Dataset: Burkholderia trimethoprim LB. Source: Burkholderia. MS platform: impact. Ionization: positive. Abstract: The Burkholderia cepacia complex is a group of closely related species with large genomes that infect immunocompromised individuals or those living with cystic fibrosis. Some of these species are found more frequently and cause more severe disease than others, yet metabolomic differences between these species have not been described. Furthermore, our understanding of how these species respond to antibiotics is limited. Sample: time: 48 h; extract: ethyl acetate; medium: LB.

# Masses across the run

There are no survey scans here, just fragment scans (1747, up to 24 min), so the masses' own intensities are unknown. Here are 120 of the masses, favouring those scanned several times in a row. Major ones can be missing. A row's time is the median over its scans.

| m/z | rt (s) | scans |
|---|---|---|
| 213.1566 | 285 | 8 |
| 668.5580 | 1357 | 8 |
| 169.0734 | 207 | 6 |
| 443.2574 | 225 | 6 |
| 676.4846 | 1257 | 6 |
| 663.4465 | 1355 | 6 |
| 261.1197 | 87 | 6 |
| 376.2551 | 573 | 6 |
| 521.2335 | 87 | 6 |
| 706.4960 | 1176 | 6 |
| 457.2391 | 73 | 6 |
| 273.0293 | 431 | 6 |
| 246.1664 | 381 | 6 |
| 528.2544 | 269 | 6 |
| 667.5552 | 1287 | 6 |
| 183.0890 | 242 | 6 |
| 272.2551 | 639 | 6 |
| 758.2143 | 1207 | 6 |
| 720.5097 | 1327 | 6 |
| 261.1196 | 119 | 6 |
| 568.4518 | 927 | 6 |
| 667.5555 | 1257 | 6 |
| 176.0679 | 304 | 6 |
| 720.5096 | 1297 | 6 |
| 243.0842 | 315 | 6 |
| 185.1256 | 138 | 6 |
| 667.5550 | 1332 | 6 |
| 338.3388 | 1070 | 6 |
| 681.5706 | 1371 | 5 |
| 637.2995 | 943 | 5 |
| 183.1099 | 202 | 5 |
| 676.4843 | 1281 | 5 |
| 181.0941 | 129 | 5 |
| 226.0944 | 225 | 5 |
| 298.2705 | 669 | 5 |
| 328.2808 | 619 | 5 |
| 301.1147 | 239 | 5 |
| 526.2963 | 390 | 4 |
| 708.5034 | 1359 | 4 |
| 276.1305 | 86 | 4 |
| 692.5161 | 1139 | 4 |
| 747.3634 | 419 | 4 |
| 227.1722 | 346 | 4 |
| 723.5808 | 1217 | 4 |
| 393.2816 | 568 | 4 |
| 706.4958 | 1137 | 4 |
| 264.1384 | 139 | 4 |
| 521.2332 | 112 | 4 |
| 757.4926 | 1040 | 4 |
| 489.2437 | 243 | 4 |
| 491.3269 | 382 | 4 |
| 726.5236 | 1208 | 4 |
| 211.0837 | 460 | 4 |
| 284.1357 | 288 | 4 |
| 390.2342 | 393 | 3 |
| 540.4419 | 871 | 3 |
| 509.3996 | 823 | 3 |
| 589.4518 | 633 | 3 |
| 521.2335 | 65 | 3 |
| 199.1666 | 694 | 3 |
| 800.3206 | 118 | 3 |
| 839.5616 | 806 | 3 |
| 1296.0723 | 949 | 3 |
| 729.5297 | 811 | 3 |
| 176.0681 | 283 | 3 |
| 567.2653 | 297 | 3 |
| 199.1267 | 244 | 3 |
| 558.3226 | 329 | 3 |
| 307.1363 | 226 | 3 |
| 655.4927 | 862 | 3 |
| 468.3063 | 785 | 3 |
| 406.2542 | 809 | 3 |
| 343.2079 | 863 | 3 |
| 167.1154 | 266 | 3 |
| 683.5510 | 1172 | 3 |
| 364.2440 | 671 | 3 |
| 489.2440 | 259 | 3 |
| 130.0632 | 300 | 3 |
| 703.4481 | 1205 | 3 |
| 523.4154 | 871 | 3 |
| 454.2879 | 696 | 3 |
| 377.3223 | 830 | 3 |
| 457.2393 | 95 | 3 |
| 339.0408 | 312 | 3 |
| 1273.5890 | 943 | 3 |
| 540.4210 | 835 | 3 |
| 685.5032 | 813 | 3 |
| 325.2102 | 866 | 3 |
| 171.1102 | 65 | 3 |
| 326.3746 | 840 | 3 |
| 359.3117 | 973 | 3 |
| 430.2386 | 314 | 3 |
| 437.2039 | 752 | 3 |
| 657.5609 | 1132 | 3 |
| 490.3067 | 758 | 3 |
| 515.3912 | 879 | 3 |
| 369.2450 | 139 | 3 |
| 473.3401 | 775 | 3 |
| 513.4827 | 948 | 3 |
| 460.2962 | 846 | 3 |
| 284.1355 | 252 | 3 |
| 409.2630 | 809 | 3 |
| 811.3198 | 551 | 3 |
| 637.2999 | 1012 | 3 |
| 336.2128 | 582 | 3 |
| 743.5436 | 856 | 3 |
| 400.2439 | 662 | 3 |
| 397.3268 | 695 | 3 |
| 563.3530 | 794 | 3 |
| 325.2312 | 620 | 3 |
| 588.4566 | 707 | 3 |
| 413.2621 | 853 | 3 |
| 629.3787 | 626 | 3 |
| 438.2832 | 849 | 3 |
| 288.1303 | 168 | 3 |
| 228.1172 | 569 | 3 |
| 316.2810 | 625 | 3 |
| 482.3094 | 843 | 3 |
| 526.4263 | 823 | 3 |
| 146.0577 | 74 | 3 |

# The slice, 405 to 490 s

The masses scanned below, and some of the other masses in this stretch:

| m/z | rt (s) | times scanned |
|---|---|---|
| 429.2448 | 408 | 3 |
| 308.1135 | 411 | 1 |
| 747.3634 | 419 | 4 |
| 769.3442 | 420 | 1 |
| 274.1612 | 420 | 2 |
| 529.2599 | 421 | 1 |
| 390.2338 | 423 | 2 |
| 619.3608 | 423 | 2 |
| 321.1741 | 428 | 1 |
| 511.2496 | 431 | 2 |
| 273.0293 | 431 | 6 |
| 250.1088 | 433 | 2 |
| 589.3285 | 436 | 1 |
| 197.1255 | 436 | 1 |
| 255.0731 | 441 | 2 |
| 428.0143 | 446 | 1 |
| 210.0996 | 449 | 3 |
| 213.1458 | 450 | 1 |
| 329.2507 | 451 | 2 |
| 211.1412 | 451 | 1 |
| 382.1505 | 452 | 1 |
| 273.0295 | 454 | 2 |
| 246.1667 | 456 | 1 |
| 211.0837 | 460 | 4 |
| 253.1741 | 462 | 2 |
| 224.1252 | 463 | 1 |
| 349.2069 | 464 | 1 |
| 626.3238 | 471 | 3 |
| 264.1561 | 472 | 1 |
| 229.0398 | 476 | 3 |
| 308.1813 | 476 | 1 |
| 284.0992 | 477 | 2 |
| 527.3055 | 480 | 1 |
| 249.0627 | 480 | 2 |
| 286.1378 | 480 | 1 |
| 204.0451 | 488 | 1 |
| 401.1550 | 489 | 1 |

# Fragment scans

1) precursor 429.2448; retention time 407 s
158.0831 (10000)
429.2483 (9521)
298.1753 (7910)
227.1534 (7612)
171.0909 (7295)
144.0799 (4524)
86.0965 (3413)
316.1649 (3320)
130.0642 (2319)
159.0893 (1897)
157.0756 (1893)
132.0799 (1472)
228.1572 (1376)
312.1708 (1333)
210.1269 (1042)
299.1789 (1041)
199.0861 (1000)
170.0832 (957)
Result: Likely formula C23H32N4O4 ([M+H]+, ion C23H33N4O4+). (p = 0.85).
Annotated peaks:
- 86.0965 = C5H12N+
- 130.0642 = C9H8N+
- 132.0799 = C9H10N+
- 144.0799 = C10H10N+
- 157.0756 = C10H9N2+
- 171.0909 = C11H11N2+
- 199.0861 = C12H11N2O+
- 210.1269 = C15H16N+
- 227.1534 = C15H19N2+
- 298.1753 = C14H24N3O4+
- 312.1708 = C18H22N3O2+
- 316.1649 = C17H22N3O3+
- 429.2483 = C23H33N4O4+ (precursor)

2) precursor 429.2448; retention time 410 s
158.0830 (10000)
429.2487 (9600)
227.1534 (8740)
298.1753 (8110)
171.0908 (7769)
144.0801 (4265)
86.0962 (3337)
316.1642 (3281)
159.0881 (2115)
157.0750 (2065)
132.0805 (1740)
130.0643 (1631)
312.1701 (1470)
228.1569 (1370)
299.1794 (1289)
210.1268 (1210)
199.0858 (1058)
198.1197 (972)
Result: Likely formula C23H32N4O4 ([M+H]+, ion C23H33N4O4+). (p = 0.85).
Annotated peaks:
- 86.0962 = C5H12N+
- 130.0643 = C9H8N+
- 132.0805 = C9H10N+
- 144.0801 = C10H10N+
- 157.0750 = C10H9N2+
- 171.0908 = C11H11N2+
- 199.0858 = C12H11N2O+
- 210.1268 = C15H16N+
- 227.1534 = C15H19N2+
- 298.1753 = C14H24N3O4+
- 312.1701 = C18H22N3O2+
- 316.1642 = C17H22N3O3+
- 429.2487 = C23H33N4O4+ (precursor)

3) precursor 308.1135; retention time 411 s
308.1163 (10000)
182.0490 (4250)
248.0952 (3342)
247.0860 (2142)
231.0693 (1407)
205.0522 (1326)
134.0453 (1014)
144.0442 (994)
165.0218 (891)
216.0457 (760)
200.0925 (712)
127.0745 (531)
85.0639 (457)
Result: Likely formula C13H17N5O2S ([M+H]+, ion C13H18N5O2S+). (p = 0.78).
Possible structures for C13H17N5O2S [M+H]+ (probability):
- CSc1nc(NCC=C(C)COC(C)=O)c2[nH]cnc2n1 (in silico): 0.17
- other: 0.83
Annotated peaks:
- 85.0639 = C5H9O+
- 127.0745 = C7H11O2+
- 134.0453 = C5H4N5+
- 144.0442 = C9H6NO+
- 165.0218 = C6H5N4S+
- 182.0490 = C6H8N5S+
- 200.0925 = C10H10N5+
- 205.0522 = C9H9N4S+
- 231.0693 = C11H11N4S+ (loss of C2H7NO2)
- 248.0952 = C11H14N5S+ (loss of C2H4O2)
- 308.1163 = C13H18N5O2S+ (precursor)

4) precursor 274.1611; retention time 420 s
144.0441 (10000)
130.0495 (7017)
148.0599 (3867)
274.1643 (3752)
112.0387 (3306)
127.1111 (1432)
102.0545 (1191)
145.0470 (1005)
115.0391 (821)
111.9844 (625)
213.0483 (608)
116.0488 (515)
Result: No confident formula. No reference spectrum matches.

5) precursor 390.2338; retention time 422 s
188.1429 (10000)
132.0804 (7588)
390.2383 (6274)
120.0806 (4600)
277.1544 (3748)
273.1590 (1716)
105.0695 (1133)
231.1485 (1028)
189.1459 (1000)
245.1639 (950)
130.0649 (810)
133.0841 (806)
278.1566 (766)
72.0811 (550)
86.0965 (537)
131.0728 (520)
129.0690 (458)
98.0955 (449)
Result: Ion formula probably C21H32N3O4+. (p = 0.78).
Annotated peaks:
- 72.0811 = C4H10N+
- 86.0965 = C5H12N+
- 98.0955 = C6H12N+
- 105.0695 = C8H9+
- 120.0806 = C8H10N+
- 129.0690 = C10H9+
- 130.0649 = C9H8N+
- 132.0804 = C9H10N+
- 188.1429 = C13H18N+
- 231.1485 = C14H19N2O+
- 245.1639 = C15H21N2O+
- 273.1590 = C16H21N2O2+
- 277.1544 = C15H21N2O3+
- 390.2383 = C21H32N3O4+ (precursor)

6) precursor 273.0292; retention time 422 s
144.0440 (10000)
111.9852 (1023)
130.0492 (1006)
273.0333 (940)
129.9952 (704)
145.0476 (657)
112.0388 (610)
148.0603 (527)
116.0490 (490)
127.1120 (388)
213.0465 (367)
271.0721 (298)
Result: Likely formula C13H8N2O3S ([M+H]+, ion C13H9N2O3S+). (p = 0.70).
Possible structures for C13H8N2O3S [M+H]+ (probability):
- Indolokine A5, O=C(O)c1csc(C(=O)c2c[nH]c3ccccc23)n1: 0.18
- 1H-indole-3-carbonyl 1,3-thiazole-4-carboxylate, O=C(OC(=O)c1c[nH]c2ccccc12)c1cscn1: 0.09
- other: 0.73
Annotated peaks:
- 111.9852 = C4H2NOS+
- 116.0490 = C8H6N+
- 129.9952 = C4H4NO2S+
- 144.0440 = C9H6NO+
- 273.0333 = C13H9N2O3S+ (precursor)

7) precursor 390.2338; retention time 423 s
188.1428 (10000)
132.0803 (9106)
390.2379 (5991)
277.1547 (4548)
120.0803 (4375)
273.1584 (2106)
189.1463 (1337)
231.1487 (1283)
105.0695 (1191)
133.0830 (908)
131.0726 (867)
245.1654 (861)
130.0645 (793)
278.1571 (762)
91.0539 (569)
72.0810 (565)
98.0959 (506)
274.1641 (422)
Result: Ion formula probably C21H32N3O4+. (p = 0.78).
Annotated peaks:
- 72.0810 = C4H10N+
- 91.0539 = C7H7+
- 98.0959 = C6H12N+
- 105.0695 = C8H9+
- 120.0803 = C8H10N+
- 130.0645 = C9H8N+
- 132.0803 = C9H10N+
- 188.1428 = C13H18N+
- 231.1487 = C14H19N2O+
- 245.1654 = C15H21N2O+
- 273.1584 = C16H21N2O2+
- 277.1547 = C15H21N2O3+
- 390.2379 = C21H32N3O4+ (precursor)

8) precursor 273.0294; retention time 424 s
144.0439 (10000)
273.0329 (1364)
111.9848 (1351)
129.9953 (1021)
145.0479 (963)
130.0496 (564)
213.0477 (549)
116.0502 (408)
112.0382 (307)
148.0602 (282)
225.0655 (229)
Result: [M+H]+ of C13H8N2O3S, probably Indolokine A5, O=C(O)c1csc(C(=O)c2c[nH]c3ccccc23)n1. (p = 0.74).
Possible structures for C13H8N2O3S [M+H]+ (probability):
- Indolokine A5, O=C(O)c1csc(C(=O)c2c[nH]c3ccccc23)n1: 0.74
- 1H-indole-3-carbonyl 1,3-thiazole-4-carboxylate, O=C(OC(=O)c1c[nH]c2ccccc12)c1cscn1: 0.03
- other: 0.23
Annotated peaks:
- 111.9848 = C4H2NOS+
- 116.0502 = C8H6N+ (piece *c1c[nH]c2ccccc12)
- 129.9953 = C4H4NO2S+ (piece *c1nc(C(=O)O)cs1)
- 144.0439 = C9H6NO+ (piece *C(=O)c1c[nH]c2ccccc12)
- 273.0329 = C13H9N2O3S+ (precursor)

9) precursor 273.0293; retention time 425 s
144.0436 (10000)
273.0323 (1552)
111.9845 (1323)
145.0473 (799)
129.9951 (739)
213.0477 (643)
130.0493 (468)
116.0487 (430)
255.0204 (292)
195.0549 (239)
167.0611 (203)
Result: [M+H]+ of C13H8N2O3S, probably Indolokine A5, O=C(O)c1csc(C(=O)c2c[nH]c3ccccc23)n1. (p = 0.74).
Possible structures for C13H8N2O3S [M+H]+ (probability):
- Indolokine A5, O=C(O)c1csc(C(=O)c2c[nH]c3ccccc23)n1: 0.74
- 1H-indole-3-carbonyl 1,3-thiazole-4-carboxylate, O=C(OC(=O)c1c[nH]c2ccccc12)c1cscn1: 0.03
- other: 0.23
Annotated peaks:
- 111.9845 = C4H2NOS+
- 116.0487 = C8H6N+ (piece *c1c[nH]c2ccccc12)
- 129.9951 = C4H4NO2S+ (piece *c1nc(C(=O)O)cs1)
- 144.0436 = C9H6NO+ (piece *C(=O)c1c[nH]c2ccccc12)
- 273.0323 = C13H9N2O3S+ (precursor)

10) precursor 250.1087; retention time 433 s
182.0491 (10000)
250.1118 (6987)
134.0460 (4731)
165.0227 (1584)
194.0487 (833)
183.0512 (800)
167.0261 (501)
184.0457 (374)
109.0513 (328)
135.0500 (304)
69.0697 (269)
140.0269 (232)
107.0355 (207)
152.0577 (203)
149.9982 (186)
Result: Candidate ion formulas, none certain: C10H20NO4S+ 0.09. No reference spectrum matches.

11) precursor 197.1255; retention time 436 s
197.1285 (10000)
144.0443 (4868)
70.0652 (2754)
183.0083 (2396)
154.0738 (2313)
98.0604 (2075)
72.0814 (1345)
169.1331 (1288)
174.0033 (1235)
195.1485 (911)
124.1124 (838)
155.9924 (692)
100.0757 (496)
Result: Small ions: 124.1124 C8H14N+, 72.0814 C4H10N+, 70.0652 C4H8N+. No confident formula. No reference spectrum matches.

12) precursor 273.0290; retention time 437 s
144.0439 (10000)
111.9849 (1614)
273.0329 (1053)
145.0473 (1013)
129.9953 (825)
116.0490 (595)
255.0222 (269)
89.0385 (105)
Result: Candidate ion formulas, none certain: C8H9N4O5S+ 0.48. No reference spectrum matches.

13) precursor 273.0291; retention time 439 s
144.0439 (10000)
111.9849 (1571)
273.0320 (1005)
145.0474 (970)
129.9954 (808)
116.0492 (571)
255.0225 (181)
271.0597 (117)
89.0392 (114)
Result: Small ions: 116.0492 C8H6N+. Candidate ion formulas, none certain: C8H9N4O5S+ 0.35. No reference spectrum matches.

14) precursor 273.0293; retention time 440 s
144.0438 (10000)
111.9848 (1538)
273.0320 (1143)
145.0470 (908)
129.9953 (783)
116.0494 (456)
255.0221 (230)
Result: Likely formula C13H8N2O3S ([M+H]+, ion C13H9N2O3S+). (p = 0.73).
Possible structures for C13H8N2O3S [M+H]+ (probability):
- Indolokine A5, O=C(O)c1csc(C(=O)c2c[nH]c3ccccc23)n1: 0.14
- 1H-indole-3-carbonyl 1,3-thiazole-4-carboxylate, O=C(OC(=O)c1c[nH]c2ccccc12)c1cscn1: 0.07
- other: 0.79
Annotated peaks:
- 111.9848 = C4H2NOS+
- 116.0494 = C8H6N+
- 129.9953 = C4H4NO2S+
- 144.0438 = C9H6NO+
- 273.0320 = C13H9N2O3S+ (precursor)

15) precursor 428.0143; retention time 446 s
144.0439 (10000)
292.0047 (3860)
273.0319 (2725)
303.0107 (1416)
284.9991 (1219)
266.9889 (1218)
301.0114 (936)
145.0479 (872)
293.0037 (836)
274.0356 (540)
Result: Candidate ion formulas, none certain: C18H12ClNNaO8+ 0.14. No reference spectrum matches.

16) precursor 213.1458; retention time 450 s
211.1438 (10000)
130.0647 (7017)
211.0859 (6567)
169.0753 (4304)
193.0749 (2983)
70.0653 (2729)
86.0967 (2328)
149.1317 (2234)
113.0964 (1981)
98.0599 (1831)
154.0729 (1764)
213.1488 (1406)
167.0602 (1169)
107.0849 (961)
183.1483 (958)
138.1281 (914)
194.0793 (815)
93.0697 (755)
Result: Neutral losses: C3H9N to 154.0729. Small ions: 138.1281 C9H16N+. No confident formula. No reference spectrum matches.

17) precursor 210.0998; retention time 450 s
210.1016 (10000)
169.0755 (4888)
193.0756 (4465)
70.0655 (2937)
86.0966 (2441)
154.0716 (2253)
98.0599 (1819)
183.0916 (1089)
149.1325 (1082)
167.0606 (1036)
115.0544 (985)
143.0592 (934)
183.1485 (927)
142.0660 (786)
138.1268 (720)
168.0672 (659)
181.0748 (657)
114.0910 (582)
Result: Small ions: 142.0660 C10H8N+, 115.0544 C9H7+, 86.0966 C5H12N+, 70.0655 C4H8N+. No confident formula. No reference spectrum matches.

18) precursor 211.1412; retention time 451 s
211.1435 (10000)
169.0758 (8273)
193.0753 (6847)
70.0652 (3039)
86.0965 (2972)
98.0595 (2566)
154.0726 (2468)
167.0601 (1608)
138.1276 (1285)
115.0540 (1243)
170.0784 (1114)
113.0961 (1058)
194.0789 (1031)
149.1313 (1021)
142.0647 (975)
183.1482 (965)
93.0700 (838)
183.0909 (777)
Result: Small ions: 86.0965 C5H12N+, 70.0652 C4H8N+. No confident formula. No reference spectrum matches.

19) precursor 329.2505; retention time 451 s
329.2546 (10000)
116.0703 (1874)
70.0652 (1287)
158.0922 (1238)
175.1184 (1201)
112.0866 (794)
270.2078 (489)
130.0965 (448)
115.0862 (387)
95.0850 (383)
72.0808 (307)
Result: Likely formula C16H32N4O3 ([M+H]+, ion C16H33N4O3+). (p = 0.77).
Annotated peaks:
- 70.0652 = C4H8N+
- 72.0808 = C4H10N+
- 95.0850 = C7H11+
- 112.0866 = C5H10N3+
- 115.0862 = C5H11N2O+
- 116.0703 = C5H10NO2+
- 130.0965 = C5H12N3O+
- 158.0922 = C6H12N3O2+
- 175.1184 = C6H15N4O2+
- 270.2078 = C15H28NO3+ (loss of CH5N3)
- 329.2546 = C16H33N4O3+ (precursor)

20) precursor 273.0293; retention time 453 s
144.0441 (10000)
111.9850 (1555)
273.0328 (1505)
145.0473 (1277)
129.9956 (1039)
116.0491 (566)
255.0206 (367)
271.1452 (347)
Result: [M+H]+ of C13H8N2O3S, probably Indolokine A5, O=C(O)c1csc(C(=O)c2c[nH]c3ccccc23)n1. (p = 0.74). Class: Indoles and derivatives.
Possible structures for C13H8N2O3S [M+H]+ (probability):
- Indolokine A5, O=C(O)c1csc(C(=O)c2c[nH]c3ccccc23)n1: 0.74
- 1H-indole-3-carbonyl 1,3-thiazole-4-carboxylate, O=C(OC(=O)c1c[nH]c2ccccc12)c1cscn1: 0.03
- other: 0.23
Annotated peaks:
- 111.9850 = C4H2NOS+
- 116.0491 = C8H6N+ (piece *c1c[nH]c2ccccc12)
- 129.9956 = C4H4NO2S+ (piece *c1nc(C(=O)O)cs1)
- 144.0441 = C9H6NO+ (piece *C(=O)c1c[nH]c2ccccc12)
- 273.0328 = C13H9N2O3S+ (precursor)

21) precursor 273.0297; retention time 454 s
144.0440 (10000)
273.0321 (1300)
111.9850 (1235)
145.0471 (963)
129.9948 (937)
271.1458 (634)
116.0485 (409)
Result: [M+H]+ of C13H8N2O3S, probably Indolokine A5, O=C(O)c1csc(C(=O)c2c[nH]c3ccccc23)n1. (p = 0.74).
Possible structures for C13H8N2O3S [M+H]+ (probability):
- Indolokine A5, O=C(O)c1csc(C(=O)c2c[nH]c3ccccc23)n1: 0.74
- 1H-indole-3-carbonyl 1,3-thiazole-4-carboxylate, O=C(OC(=O)c1c[nH]c2ccccc12)c1cscn1: 0.03
- other: 0.23
Annotated peaks:
- 111.9850 = C4H2NOS+
- 116.0485 = C8H6N+ (piece *c1c[nH]c2ccccc12)
- 129.9948 = C4H4NO2S+ (piece *c1nc(C(=O)O)cs1)
- 144.0440 = C9H6NO+ (piece *C(=O)c1c[nH]c2ccccc12)
- 273.0321 = C13H9N2O3S+ (precursor)

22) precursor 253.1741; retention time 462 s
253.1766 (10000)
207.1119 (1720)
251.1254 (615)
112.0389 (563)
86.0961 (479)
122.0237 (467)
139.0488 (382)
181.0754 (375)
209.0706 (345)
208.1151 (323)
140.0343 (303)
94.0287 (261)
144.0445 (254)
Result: Small ions: 86.0961 C5H12N+. No confident formula. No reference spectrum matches.

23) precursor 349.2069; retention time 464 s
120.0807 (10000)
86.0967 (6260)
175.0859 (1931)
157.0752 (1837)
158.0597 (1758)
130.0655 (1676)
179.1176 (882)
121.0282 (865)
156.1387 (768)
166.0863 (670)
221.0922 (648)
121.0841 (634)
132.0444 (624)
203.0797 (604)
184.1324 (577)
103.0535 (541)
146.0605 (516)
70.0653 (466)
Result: Small ions: 130.0655 C9H8N+, 120.0807 C8H10N+, 86.0967 C5H12N+. Candidate ion formulas, none certain: C14H29N4O6+ 0.14. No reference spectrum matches.

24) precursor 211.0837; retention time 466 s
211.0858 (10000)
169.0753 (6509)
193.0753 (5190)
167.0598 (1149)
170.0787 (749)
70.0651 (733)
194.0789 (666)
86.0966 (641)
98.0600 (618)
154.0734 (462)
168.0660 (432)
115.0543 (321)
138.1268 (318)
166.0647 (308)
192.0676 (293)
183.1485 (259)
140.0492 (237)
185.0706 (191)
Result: Likely formula C13H10N2O ([M+H]+, ion C13H11N2O+). (p = 0.89).
Possible structures for C13H10N2O [M+H]+ (probability):
- 1-acetyl beta carboline, CC(=O)c1nccc2c1[nH]c1ccccc12: 0.28
- other: 0.72
Annotated peaks:
- 115.0543 = C9H7+ (loss of C4H4N2O)
- 166.0647 = C12H8N+ (loss of CH3NO)
- 167.0598 = C11H7N2+ (loss of C2H4O)
- 169.0753 = C11H9N2+ (loss of C2H2O)
- 193.0753 = C13H9N2+ (loss of H2O)
- 211.0858 = C13H11N2O+ (precursor)

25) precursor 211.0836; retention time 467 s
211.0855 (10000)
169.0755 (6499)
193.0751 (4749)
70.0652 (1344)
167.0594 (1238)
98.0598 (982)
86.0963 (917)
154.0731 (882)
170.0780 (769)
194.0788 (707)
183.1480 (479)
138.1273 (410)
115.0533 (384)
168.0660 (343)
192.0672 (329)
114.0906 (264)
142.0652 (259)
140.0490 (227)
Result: Likely formula C13H10N2O ([M+H]+, ion C13H11N2O+). (p = 0.88).
Possible structures for C13H10N2O [M+H]+ (probability):
- 1-acetyl beta carboline, CC(=O)c1nccc2c1[nH]c1ccccc12: 0.28
- other: 0.72
Annotated peaks:
- 115.0533 = C9H7+ (loss of C4H4N2O)
- 167.0594 = C11H7N2+ (loss of C2H4O)
- 169.0755 = C11H9N2+ (loss of C2H2O)
- 193.0751 = C13H9N2+ (loss of H2O)
- 211.0855 = C13H11N2O+ (precursor)

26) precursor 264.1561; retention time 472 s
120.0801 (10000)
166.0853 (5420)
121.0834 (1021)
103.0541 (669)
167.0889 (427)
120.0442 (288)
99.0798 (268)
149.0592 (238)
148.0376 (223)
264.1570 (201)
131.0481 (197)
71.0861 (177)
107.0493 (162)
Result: Tentatively Phe-C6:0, CCCCCC(=O)NC(Cc1ccccc1)C(=O)O (C15H21NO3, [M+H]+). (p = 0.66). Class: Carboxylic acids and derivatives.
Possible structures for C15H21NO3 [M+H]+ (probability):
- Phe-C6:0, CCCCCC(=O)NC(Cc1ccccc1)C(=O)O: 0.66
- 2-(4-methylpentanoylamino)-3-phenylpropanoic acid, CC(C)CCC(=O)NC(Cc1ccccc1)C(=O)O: 0.07
- other: 0.27
Annotated peaks:
- 103.0541 = C8H7+
- 120.0801 = C8H10N+
- 166.0853 = C9H12NO2+ (loss of C6H10O)
- 264.1570 = C15H22NO3+ (precursor)

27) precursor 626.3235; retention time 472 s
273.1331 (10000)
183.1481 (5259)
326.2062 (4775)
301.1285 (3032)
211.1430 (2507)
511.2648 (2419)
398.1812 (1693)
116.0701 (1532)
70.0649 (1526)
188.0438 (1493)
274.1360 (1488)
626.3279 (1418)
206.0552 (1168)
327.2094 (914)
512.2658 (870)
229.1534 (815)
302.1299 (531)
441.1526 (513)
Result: Likely formula C31H43N7O7 ([M+H]+, ion C31H44N7O7+). (p = 0.82).
Annotated peaks:
- 70.0649 = C4H8N+
- 116.0701 = C5H10NO2+
- 183.1481 = C10H19N2O+
- 206.0552 = C9H8N3O3+
- 211.1430 = C11H19N2O2+
- 229.1534 = C11H21N2O3+
- 441.1526 = C20H21N6O6+
- 626.3279 = C31H44N7O7+ (precursor)

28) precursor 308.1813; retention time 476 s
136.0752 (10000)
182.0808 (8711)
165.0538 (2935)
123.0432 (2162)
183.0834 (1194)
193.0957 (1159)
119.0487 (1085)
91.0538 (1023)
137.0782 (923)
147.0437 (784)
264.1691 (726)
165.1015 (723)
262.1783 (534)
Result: Candidate ion formulas, none certain: C12H26N3O6+ 0.76. If right, neutral C12H25N3O6, [M+H]+. Under C12H26N3O6+: assigned ions: 193.0957 C10H13N2O2+, 182.0808 C9H12NO3+, 165.1015 C9H13N2O+, 165.0538 C9H9O3+, 147.0437 C9H7O2+, 136.0752 C8H10NO+, 123.0432 C7H7O2+, 119.0487 C8H7O+, 91.0538 C7H7+. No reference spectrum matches.

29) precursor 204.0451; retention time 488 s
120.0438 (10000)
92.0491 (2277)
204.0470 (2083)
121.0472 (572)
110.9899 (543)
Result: Ion formula probably C11H10NOS+. (p = 0.75).
Annotated peaks:
- 92.0491 = C6H6N+
- 110.9899 = C5H3OS+ (loss of C6H7N)
- 120.0438 = C7H6NO+ (loss of C4H4S)
- 204.0470 = C11H10NOS+ (precursor)

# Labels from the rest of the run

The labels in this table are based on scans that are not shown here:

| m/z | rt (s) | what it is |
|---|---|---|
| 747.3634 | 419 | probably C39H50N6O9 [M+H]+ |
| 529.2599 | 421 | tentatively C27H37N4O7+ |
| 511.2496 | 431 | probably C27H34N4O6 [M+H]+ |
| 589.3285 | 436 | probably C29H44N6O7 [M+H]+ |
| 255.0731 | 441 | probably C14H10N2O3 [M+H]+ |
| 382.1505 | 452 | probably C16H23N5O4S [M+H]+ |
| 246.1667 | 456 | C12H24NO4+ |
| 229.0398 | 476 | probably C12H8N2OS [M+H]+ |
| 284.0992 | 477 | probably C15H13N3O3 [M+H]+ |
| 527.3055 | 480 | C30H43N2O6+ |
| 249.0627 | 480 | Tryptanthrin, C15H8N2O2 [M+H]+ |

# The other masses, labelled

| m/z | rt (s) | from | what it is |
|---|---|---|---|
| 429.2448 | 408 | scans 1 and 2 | probably C23H32N4O4 [M+H]+ |
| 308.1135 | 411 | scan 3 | probably C13H17N5O2S [M+H]+ |
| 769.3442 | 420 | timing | probably [M+Na]+ of the molecule that gives 747.3634 (C39H50N6O9) |
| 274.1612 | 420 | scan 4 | unknown |
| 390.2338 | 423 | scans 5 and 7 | tentatively C21H32N3O4+ |
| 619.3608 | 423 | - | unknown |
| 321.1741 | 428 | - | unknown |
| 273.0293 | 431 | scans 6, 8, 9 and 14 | likely Indolokine A5, C13H8N2O3S [M+H]+ |
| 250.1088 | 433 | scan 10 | unknown |
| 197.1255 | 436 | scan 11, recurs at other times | unknown (perhaps background, or a peak's tail) |
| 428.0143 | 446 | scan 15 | unknown |
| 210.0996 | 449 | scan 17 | unknown |
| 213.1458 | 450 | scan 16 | unknown |
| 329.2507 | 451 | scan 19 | probably C16H32N4O3 [M+H]+ |
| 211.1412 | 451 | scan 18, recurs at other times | unknown (perhaps background, or a peak's tail) |
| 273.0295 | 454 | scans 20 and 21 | likely Indolokine A5, C13H8N2O3S [M+H]+ |
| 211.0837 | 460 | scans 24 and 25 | probably C13H10N2O [M+H]+ |
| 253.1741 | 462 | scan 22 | unknown |
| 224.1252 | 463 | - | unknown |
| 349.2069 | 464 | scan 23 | unknown |
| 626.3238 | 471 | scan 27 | probably C31H43N7O7 [M+H]+ |
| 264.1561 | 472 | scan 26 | tentatively Phe-C6:0, C15H21NO3 [M+H]+ |
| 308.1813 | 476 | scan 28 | unknown |
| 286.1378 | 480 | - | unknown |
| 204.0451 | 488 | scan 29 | tentatively C11H10NOS+ |
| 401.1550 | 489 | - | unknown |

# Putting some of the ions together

- At 419 s, 2 masses probably come from one molecule, C39H50N6O9: 747.3634 [M+H]+ and 769.3442 [M+Na]+.